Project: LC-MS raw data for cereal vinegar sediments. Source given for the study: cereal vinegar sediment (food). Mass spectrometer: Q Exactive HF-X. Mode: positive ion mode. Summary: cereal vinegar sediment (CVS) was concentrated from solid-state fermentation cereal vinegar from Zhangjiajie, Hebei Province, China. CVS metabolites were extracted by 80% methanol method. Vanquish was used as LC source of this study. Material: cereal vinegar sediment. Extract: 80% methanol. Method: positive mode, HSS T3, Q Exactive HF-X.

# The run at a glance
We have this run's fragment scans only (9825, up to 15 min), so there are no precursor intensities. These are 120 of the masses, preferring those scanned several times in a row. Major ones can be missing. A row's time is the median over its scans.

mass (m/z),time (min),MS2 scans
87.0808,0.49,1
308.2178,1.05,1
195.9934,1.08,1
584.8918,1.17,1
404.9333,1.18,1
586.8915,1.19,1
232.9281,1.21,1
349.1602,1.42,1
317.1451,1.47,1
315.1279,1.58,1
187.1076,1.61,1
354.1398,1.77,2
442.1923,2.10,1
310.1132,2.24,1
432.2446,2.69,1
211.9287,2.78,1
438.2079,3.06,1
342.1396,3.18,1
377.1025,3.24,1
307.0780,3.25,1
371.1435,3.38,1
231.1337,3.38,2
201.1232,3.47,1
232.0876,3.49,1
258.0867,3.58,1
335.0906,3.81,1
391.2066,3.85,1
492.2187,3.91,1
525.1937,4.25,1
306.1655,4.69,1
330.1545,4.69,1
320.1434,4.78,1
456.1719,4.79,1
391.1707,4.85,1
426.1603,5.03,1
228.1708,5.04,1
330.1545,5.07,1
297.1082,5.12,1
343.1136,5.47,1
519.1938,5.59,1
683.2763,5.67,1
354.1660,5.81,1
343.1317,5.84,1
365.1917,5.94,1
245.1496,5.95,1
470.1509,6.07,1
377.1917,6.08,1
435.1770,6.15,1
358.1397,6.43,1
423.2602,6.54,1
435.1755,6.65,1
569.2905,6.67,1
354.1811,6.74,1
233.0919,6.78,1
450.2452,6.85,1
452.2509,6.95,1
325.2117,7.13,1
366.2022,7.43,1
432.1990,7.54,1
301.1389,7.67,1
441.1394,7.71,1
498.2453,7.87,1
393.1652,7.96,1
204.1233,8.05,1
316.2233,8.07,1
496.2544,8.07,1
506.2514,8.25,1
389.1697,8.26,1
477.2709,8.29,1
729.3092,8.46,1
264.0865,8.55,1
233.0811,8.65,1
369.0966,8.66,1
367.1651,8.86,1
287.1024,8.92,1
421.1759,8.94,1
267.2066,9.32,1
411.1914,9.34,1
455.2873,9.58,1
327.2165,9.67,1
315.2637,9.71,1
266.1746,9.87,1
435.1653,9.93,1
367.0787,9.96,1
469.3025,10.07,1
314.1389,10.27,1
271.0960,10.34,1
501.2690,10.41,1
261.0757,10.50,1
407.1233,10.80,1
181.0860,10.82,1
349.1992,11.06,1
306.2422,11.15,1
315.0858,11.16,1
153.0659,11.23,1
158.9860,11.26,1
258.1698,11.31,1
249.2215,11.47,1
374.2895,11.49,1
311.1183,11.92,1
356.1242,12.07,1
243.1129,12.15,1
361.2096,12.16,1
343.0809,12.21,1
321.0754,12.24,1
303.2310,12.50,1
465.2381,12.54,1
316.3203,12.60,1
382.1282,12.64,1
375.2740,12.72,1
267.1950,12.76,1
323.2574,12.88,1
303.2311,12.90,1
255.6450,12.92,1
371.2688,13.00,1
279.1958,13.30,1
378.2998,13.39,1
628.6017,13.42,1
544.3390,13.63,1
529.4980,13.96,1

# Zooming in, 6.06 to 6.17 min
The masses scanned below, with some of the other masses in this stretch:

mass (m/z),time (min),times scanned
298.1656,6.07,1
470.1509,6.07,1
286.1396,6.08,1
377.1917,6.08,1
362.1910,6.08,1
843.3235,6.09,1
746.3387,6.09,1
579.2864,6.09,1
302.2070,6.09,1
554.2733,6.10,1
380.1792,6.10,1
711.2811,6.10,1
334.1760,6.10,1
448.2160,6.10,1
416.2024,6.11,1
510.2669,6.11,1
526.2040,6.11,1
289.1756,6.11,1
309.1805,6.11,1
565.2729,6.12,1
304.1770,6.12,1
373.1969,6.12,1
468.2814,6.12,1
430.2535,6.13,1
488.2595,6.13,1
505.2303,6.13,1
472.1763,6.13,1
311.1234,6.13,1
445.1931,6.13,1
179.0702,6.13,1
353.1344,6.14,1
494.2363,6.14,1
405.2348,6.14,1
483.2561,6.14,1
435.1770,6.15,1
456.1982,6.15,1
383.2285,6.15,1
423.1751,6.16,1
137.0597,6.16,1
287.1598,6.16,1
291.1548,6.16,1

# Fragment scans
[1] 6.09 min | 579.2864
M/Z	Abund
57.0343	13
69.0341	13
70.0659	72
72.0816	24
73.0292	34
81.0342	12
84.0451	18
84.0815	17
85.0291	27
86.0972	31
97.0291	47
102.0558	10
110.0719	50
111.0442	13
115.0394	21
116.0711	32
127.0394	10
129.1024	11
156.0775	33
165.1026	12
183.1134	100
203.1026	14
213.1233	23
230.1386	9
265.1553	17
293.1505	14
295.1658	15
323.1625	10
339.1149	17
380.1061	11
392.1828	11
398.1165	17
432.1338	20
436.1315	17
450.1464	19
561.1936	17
By mass alone: 156.0775 C6H10N3O2+, 127.0394 C6H7O3+, 116.0711 C5H10NO2+, 115.0394 C5H7O3+, 111.0442 C6H7O2+, 110.0719 C5H8N3+, 102.0558 C4H8NO2+, 97.0291 C5H5O2+, 86.0972 C5H12N+, 85.0291 C4H5O2+, 84.0815 C5H10N+, 84.0451 C4H6NO+, 81.0342 C5H5O+, 73.0292 C3H5O2+, 72.0816 C4H10N+, 70.0659 C4H8N+, 69.0341 C4H5O+, 57.0343 C3H5O+. Often a marker: 110.0719 (histidine immonium), 86.0972 (leucine or isoleucine immonium), 84.0815 (lysine or pipecolate immonium); isomers are possible.

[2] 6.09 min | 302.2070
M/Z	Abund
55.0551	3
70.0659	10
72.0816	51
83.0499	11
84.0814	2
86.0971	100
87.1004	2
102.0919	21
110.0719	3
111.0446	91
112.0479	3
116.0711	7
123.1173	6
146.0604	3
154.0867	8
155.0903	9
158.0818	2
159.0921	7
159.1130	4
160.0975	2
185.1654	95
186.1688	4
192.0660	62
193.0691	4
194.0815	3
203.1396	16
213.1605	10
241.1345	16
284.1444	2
C14H28N3O4+; most likely C14H27N3O4 as [M+H]+. No structure assigned. Estimated probability 0.98.
Peaks:
  70.0659 C4H8N+
  72.0816 C4H10N+
  83.0499 C5H7O+
  86.0971 C5H12N+
  102.0919 C5H12NO+
  111.0446 C6H7O2+
  116.0711 C5H10NO2+
  123.1173 C9H15+
  154.0867 C8H12NO2+
  159.0921 C10H11N2+
  185.1654 C10H21N2O+
  203.1396 C9H19N2O3+ loss of C5H9NO
  213.1605 C11H21N2O2+ loss of C3H7NO2

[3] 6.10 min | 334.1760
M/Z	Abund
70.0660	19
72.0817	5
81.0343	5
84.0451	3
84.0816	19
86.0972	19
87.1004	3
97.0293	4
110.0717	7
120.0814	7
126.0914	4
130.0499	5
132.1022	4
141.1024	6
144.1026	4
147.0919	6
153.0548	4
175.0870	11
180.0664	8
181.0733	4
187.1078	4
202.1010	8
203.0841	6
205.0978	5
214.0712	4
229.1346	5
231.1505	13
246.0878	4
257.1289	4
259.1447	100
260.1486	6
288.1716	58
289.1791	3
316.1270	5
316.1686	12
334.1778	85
C17H24N3O4+; most likely C17H23N3O4 as [M+H]+. No structure assigned. Estimated probability 0.76.
Peaks:
  70.0660 C4H8N+
  72.0817 C4H10N+
  81.0343 C5H5O+
  84.0816 C5H10N+
  86.0972 C5H12N+
  110.0717 C5H8N3+
  120.0814 C8H10N+
  130.0499 C5H8NO3+
  141.1024 C7H13N2O+
  147.0919 C9H11N2+
  153.0548 C8H9O3+
  175.0870 C10H11N2O+
  180.0664 C9H10NO3+
  205.0978 C11H13N2O2+
  229.1346 C14H17N2O+
  231.1505 C14H19N2O+
  246.0878 C12H12N3O3+ loss of C5H12O
  257.1289 C15H17N2O2+ loss of C2H7NO2
  259.1447 C15H19N2O2+ loss of C2H5NO2
  288.1716 C16H22N3O2+ loss of CH2O2
  334.1778 precursor

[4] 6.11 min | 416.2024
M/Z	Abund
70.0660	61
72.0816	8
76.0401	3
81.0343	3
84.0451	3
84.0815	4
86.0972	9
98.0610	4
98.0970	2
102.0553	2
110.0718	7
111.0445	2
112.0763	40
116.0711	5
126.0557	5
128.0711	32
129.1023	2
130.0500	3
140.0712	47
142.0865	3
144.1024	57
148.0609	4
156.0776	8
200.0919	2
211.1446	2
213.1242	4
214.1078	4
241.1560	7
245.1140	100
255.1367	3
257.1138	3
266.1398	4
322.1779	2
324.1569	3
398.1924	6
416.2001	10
C18H30N3O8+; most likely C18H29N3O8 as [M+H]+. No structure assigned. Estimated probability 0.99.
Peaks:
  70.0660 C4H8N+
  72.0816 C4H10N+
  86.0972 C5H12N+
  98.0610 C5H8NO+
  110.0718 C5H8N3+
  112.0763 C6H10NO+
  116.0711 C5H10NO2+
  126.0557 C6H8NO2+
  128.0711 C6H10NO2+
  140.0712 C7H10NO2+
  144.1024 C7H14NO2+
  148.0609 C5H10NO4+
  156.0776 C6H10N3O2+
  241.1560 C12H21N2O3+
  245.1140 C10H17N2O5+
  398.1924 C18H28N3O7+ loss of H2O
  416.2001 precursor

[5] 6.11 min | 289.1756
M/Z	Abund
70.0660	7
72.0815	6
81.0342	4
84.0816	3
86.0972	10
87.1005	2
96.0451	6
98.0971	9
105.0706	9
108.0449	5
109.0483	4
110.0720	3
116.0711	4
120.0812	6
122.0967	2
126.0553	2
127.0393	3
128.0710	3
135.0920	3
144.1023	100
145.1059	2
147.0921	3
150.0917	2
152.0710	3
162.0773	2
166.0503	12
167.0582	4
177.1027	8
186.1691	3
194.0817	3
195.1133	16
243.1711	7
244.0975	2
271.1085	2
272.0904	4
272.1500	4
Composition C13H25N2O5+; not identified further. Estimated probability 1.00.
Peaks:
  70.0660 C4H8N+
  72.0815 C4H10N+
  81.0342 C5H5O+
  86.0972 C5H12N+
  96.0451 C5H6NO+
  98.0971 C6H12N+
  105.0706 C8H9+
  108.0449 C6H6NO+
  116.0711 C5H10NO2+
  120.0812 C8H10N+
  144.1023 C7H14NO2+
  177.1027 C10H13N2O+
  195.1133 C10H15N2O2+
  243.1711 C12H23N2O3+ loss of CH2O2
  272.1500 C13H22NO5+ loss of NH3

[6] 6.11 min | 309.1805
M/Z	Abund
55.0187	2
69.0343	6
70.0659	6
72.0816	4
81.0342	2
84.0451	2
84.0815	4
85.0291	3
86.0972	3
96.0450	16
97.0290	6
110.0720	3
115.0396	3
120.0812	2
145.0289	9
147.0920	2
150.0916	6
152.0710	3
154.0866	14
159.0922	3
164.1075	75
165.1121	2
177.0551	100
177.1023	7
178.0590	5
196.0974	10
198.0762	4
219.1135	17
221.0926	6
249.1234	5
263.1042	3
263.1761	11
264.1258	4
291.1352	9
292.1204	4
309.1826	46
Tentative composition C16H25N2O4+. Estimated probability 0.82.
Peaks:
  69.0343 C4H5O+
  70.0659 C4H8N+
  84.0815 C5H10N+
  96.0450 C5H6NO+
  97.0290 C5H5O2+
  145.0289 C9H5O2+
  150.0916 C9H12NO+
  154.0866 C8H12NO2+
  164.1075 C10H14NO+
  177.0551 C10H9O3+
  177.1023 C10H13N2O+
  196.0974 C10H14NO3+
  219.1135 C12H15N2O2+ loss of C4H10O2
  221.0926 C11H13N2O3+ loss of C5H12O
  263.1761 C15H23N2O2+ loss of CH2O2
  309.1826 precursor

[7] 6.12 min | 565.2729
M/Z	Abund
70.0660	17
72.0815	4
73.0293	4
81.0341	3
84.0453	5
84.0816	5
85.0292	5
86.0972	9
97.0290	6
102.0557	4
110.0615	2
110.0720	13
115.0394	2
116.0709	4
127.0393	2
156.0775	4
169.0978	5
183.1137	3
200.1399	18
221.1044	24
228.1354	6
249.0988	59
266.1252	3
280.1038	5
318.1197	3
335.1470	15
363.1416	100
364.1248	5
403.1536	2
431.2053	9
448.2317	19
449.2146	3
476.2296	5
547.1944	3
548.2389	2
C24H37N8O8+; most likely C24H36N8O8 as [M+H]+. No structure assigned. Estimated probability 0.98.
Peaks:
  70.0660 C4H8N+
  84.0453 C4H6NO+
  84.0816 C5H10N+
  85.0292 C4H5O2+
  86.0972 C5H12N+
  97.0290 C5H5O2+
  102.0557 C4H8NO2+
  110.0720 C5H8N3+
  116.0709 C5H10NO2+
  156.0775 C6H10N3O2+
  169.0978 C8H13N2O2+
  200.1399 C9H18N3O2+
  221.1044 C10H13N4O2+
  228.1354 C10H18N3O3+
  280.1038 C10H18NO8+
  363.1416 C15H19N6O5+
  431.2053 C20H27N6O5+
  448.2317 C20H30N7O5+

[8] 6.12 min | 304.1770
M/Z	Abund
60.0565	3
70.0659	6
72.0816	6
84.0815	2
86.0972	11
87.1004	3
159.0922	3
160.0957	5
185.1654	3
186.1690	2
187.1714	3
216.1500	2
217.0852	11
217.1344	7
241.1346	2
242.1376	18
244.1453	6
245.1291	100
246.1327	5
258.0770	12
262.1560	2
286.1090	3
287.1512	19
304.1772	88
Tentative composition C15H22N5O2+. Estimated probability 0.52.
Peaks:
  70.0659 C4H8N+
  72.0816 C4H10N+
  86.0972 C5H12N+
  217.0852 C11H11N3O2+•
  217.1344 C13H17N2O+ loss of C2H5N3O
  244.1453 C14H18N3O+ loss of CH4N2O
  245.1291 C14H17N2O2+ loss of CH5N3
  287.1512 C15H19N4O2+ loss of NH3
  304.1772 precursor

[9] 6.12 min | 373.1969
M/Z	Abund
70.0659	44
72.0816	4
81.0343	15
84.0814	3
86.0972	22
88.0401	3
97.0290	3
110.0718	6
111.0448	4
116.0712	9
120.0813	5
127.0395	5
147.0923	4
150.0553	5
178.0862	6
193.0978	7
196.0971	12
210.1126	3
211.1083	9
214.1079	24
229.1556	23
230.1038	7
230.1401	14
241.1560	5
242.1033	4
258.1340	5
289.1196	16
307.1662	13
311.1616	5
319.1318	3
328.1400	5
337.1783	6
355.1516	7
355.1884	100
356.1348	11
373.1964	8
C17H29N2O7+; most likely C17H28N2O7 as [M+H]+. No structure assigned. Estimated probability 0.85.
Peaks:
  70.0659 C4H8N+
  81.0343 C5H5O+
  86.0972 C5H12N+
  116.0712 C5H10NO2+
  120.0813 C8H10N+
  127.0395 C6H7O3+
  150.0553 C8H8NO2+
  178.0862 C10H12NO2+
  193.0978 C10H13N2O2+
  196.0971 C10H14NO3+
  211.1083 C10H15N2O3+
  214.1079 C10H16NO4+
  229.1556 C11H21N2O3+
  230.1038 C10H16NO5+
  230.1401 C11H20NO4+
  241.1560 C12H21N2O3+
  258.1340 C12H20NO5+
  289.1196 C15H17N2O4+
  307.1662 C16H23N2O4+
  311.1616 C15H23N2O5+ loss of C2H6O2
  328.1400 C15H22NO7+ loss of C2H7N
  337.1783 C17H25N2O5+ loss of 2 H2O
  355.1884 C17H27N2O6+ loss of H2O
  373.1964 precursor

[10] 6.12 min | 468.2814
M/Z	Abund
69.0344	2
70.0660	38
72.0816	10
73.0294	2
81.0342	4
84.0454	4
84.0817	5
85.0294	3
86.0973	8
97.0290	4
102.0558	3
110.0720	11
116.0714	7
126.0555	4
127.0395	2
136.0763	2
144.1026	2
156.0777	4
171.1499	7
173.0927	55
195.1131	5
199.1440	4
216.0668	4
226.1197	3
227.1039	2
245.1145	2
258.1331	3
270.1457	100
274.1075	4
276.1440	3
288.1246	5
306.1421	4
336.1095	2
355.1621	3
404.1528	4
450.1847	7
C22H38N5O6+; most likely C22H37N5O6 as [M+H]+. No structure assigned. Estimated probability 0.98. Likely class: Polypeptides.
Peaks:
  70.0660 C4H8N+
  72.0816 C4H10N+
  81.0342 C5H5O+
  84.0454 C4H6NO+
  84.0817 C5H10N+
  86.0973 C5H12N+
  110.0720 C5H8N3+
  116.0714 C5H10NO2+
  171.1499 C9H19N2O+
  173.0927 C7H13N2O3+
  195.1131 C10H15N2O2+
  270.1457 C12H20N3O4+
  306.1421 C10H20N5O6+

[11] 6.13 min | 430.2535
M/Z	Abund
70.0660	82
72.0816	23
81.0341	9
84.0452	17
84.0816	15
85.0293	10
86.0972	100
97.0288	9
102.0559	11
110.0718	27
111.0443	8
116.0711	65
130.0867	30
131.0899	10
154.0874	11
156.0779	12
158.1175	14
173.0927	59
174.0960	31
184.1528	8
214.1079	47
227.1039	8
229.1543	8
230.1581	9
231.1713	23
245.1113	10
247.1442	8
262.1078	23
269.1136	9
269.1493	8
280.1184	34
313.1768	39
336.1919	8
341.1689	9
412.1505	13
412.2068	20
By mass alone: 173.0927 C7H13N2O3+, 154.0874 C8H12NO2+, 130.0867 C6H12NO2+, 116.0711 C5H10NO2+, 111.0443 C6H7O2+, 110.0718 C5H8N3+, 102.0559 C4H8NO2+, 97.0288 C5H5O2+, 86.0972 C5H12N+, 85.0293 C4H5O2+, 84.0816 C5H10N+, 84.0452 C4H6NO+, 81.0341 C5H5O+, 72.0816 C4H10N+, 70.0660 C4H8N+. Often a marker: 110.0718 (histidine immonium), 86.0972 (leucine or isoleucine immonium), 84.0816 (lysine or pipecolate immonium); isomers are possible.

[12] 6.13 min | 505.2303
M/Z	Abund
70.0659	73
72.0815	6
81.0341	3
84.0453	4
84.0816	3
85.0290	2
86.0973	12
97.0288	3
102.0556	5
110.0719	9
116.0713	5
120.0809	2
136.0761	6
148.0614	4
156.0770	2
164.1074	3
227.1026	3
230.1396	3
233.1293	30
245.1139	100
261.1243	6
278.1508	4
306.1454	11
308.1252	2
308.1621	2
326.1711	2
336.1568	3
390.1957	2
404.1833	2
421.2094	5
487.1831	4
C24H33N4O8+; most likely C24H32N4O8 as [M+H]+. No structure assigned. Estimated probability 0.98.
Candidates for C24H32N4O8 [M+H]+, with the chance of each:
  O=C(O)CCC(NC(=O)C1CCCN1C(=O)C(Cc1ccc(O)cc1)NC(=O)C1CCCN1)C(=O)O (in silico), p=0.16
  other, p=0.84
Peaks:
  70.0659 C4H8N+
  72.0815 C4H10N+
  86.0973 C5H12N+
  102.0556 C4H8NO2+
  110.0719 C5H8N3+
  116.0713 C5H10NO2+
  136.0761 C8H10NO+
  233.1293 C13H17N2O2+
  245.1139 C10H17N2O5+
  261.1243 C14H17N2O3+
  278.1508 C14H20N3O3+
  306.1454 C15H20N3O4+
  421.2094 C20H29N4O6+ loss of C4H4O2

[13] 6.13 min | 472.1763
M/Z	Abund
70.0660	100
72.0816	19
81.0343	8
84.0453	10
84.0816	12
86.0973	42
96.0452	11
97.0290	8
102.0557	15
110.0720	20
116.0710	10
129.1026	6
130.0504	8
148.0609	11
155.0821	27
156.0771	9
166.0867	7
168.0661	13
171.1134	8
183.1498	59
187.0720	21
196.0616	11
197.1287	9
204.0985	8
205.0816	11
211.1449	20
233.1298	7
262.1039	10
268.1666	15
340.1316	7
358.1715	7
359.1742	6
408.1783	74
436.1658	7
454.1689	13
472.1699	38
Candidate ion formulas, none certain: C21H26N7O4S+ 0.13. Mass differences fit H2O to 454.1689. By mass alone: 171.1134 C8H15N2O2+, 168.0661 C8H10NO3+, 156.0771 C6H10N3O2+, 155.0821 C7H11N2O2+, 130.0504 C5H8NO3+, 129.1026 C6H13N2O+, 116.0710 C5H10NO2+, 110.0720 C5H8N3+, 102.0557 C4H8NO2+, 97.0290 C5H5O2+, 96.0452 C5H6NO+, 86.0973 C5H12N+, 84.0816 C5H10N+, 84.0453 C4H6NO+, 81.0343 C5H5O+, 72.0816 C4H10N+, 70.0660 C4H8N+. Often a marker: 110.0720 (histidine immonium), 86.0973 (leucine or isoleucine immonium), 70.0660 (proline immonium); isomers are possible.

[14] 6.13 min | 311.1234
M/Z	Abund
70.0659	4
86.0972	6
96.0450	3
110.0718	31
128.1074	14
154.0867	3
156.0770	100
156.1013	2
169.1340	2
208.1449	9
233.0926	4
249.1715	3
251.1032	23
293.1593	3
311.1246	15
Tentative composition C14H19N2O6+. This ion alone may not settle the call.

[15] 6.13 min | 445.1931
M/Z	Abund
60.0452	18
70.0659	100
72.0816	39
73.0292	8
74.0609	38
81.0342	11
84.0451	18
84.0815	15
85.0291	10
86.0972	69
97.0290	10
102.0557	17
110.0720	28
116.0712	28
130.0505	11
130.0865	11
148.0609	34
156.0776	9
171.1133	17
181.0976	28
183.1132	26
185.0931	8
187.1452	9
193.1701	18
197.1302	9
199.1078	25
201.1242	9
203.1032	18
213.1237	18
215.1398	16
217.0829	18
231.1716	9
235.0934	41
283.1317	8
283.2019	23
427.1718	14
Candidate ion formulas, none certain: C18H29N4O9+ 0.25. By mass alone: 156.0776 C6H10N3O2+, 130.0865 C6H12NO2+, 130.0505 C5H8NO3+, 116.0712 C5H10NO2+, 110.0720 C5H8N3+, 102.0557 C4H8NO2+, 97.0290 C5H5O2+, 86.0972 C5H12N+, 85.0291 C4H5O2+, 84.0815 C5H10N+, 84.0451 C4H6NO+, 81.0342 C5H5O+, 74.0609 C3H8NO+, 73.0292 C3H5O2+, 72.0816 C4H10N+, 70.0659 C4H8N+, 60.0452 C2H6NO+. Often a marker: 110.0720 (histidine immonium), 86.0972 (leucine or isoleucine immonium), 84.0815 (lysine or pipecolate immonium); isomers are possible.

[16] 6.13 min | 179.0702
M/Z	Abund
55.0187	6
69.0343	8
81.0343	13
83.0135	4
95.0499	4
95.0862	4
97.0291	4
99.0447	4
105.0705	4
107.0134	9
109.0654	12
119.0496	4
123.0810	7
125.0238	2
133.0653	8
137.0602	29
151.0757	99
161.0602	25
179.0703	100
Composition C10H11O3+; not identified further. Estimated probability 0.99.
Peaks:
  55.0187 C3H3O+
  69.0343 C4H5O+
  81.0343 C5H5O+ loss of C5H6O2
  95.0862 C7H11+ loss of C3O3
  97.0291 C5H5O2+ loss of C5H6O
  105.0705 C8H9+ loss of C2H2O3
  109.0654 C7H9O+ loss of C3H2O2
  123.0810 C8H11O+ loss of C2O2
  133.0653 C9H9O+ loss of CH2O2
  137.0602 C8H9O2+ loss of C2H2O
  151.0757 C9H11O2+ loss of CO
  161.0602 C10H9O2+ loss of H2O
  179.0703 precursor

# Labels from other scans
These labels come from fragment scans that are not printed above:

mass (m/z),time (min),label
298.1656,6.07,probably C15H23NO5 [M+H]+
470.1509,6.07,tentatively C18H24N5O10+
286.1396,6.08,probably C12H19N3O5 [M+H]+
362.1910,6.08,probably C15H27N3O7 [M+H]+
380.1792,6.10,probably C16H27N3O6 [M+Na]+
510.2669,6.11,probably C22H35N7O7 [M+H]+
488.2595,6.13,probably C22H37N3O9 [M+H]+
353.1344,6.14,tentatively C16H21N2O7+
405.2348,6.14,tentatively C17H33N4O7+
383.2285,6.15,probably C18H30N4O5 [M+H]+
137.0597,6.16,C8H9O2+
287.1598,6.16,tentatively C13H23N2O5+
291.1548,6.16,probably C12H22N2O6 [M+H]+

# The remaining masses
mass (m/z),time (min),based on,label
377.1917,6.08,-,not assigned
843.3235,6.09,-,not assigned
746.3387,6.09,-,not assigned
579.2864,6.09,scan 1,not assigned
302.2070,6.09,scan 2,probably C14H27N3O4 [M+H]+
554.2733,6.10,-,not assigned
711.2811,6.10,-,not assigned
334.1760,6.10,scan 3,probably C17H23N3O4 [M+H]+
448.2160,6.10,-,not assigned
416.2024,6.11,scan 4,probably C18H29N3O8 [M+H]+
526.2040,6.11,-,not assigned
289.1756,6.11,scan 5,C13H25N2O5+
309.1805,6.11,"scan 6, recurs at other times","tentatively C16H25N2O4+ (perhaps background, or a peak's tail)"
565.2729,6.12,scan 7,probably C24H36N8O8 [M+H]+
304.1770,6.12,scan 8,tentatively C15H22N5O2+
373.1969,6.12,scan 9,probably C17H28N2O7 [M+H]+
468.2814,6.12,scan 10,probably C22H37N5O6 [M+H]+
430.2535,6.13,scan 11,not assigned
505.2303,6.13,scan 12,probably C24H32N4O8 [M+H]+
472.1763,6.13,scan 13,not assigned
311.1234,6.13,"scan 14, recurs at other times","tentatively C14H19N2O6+ (perhaps background, or a peak's tail)"
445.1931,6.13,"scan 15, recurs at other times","not assigned (perhaps background, or a peak's tail)"
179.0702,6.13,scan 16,C10H11O3+
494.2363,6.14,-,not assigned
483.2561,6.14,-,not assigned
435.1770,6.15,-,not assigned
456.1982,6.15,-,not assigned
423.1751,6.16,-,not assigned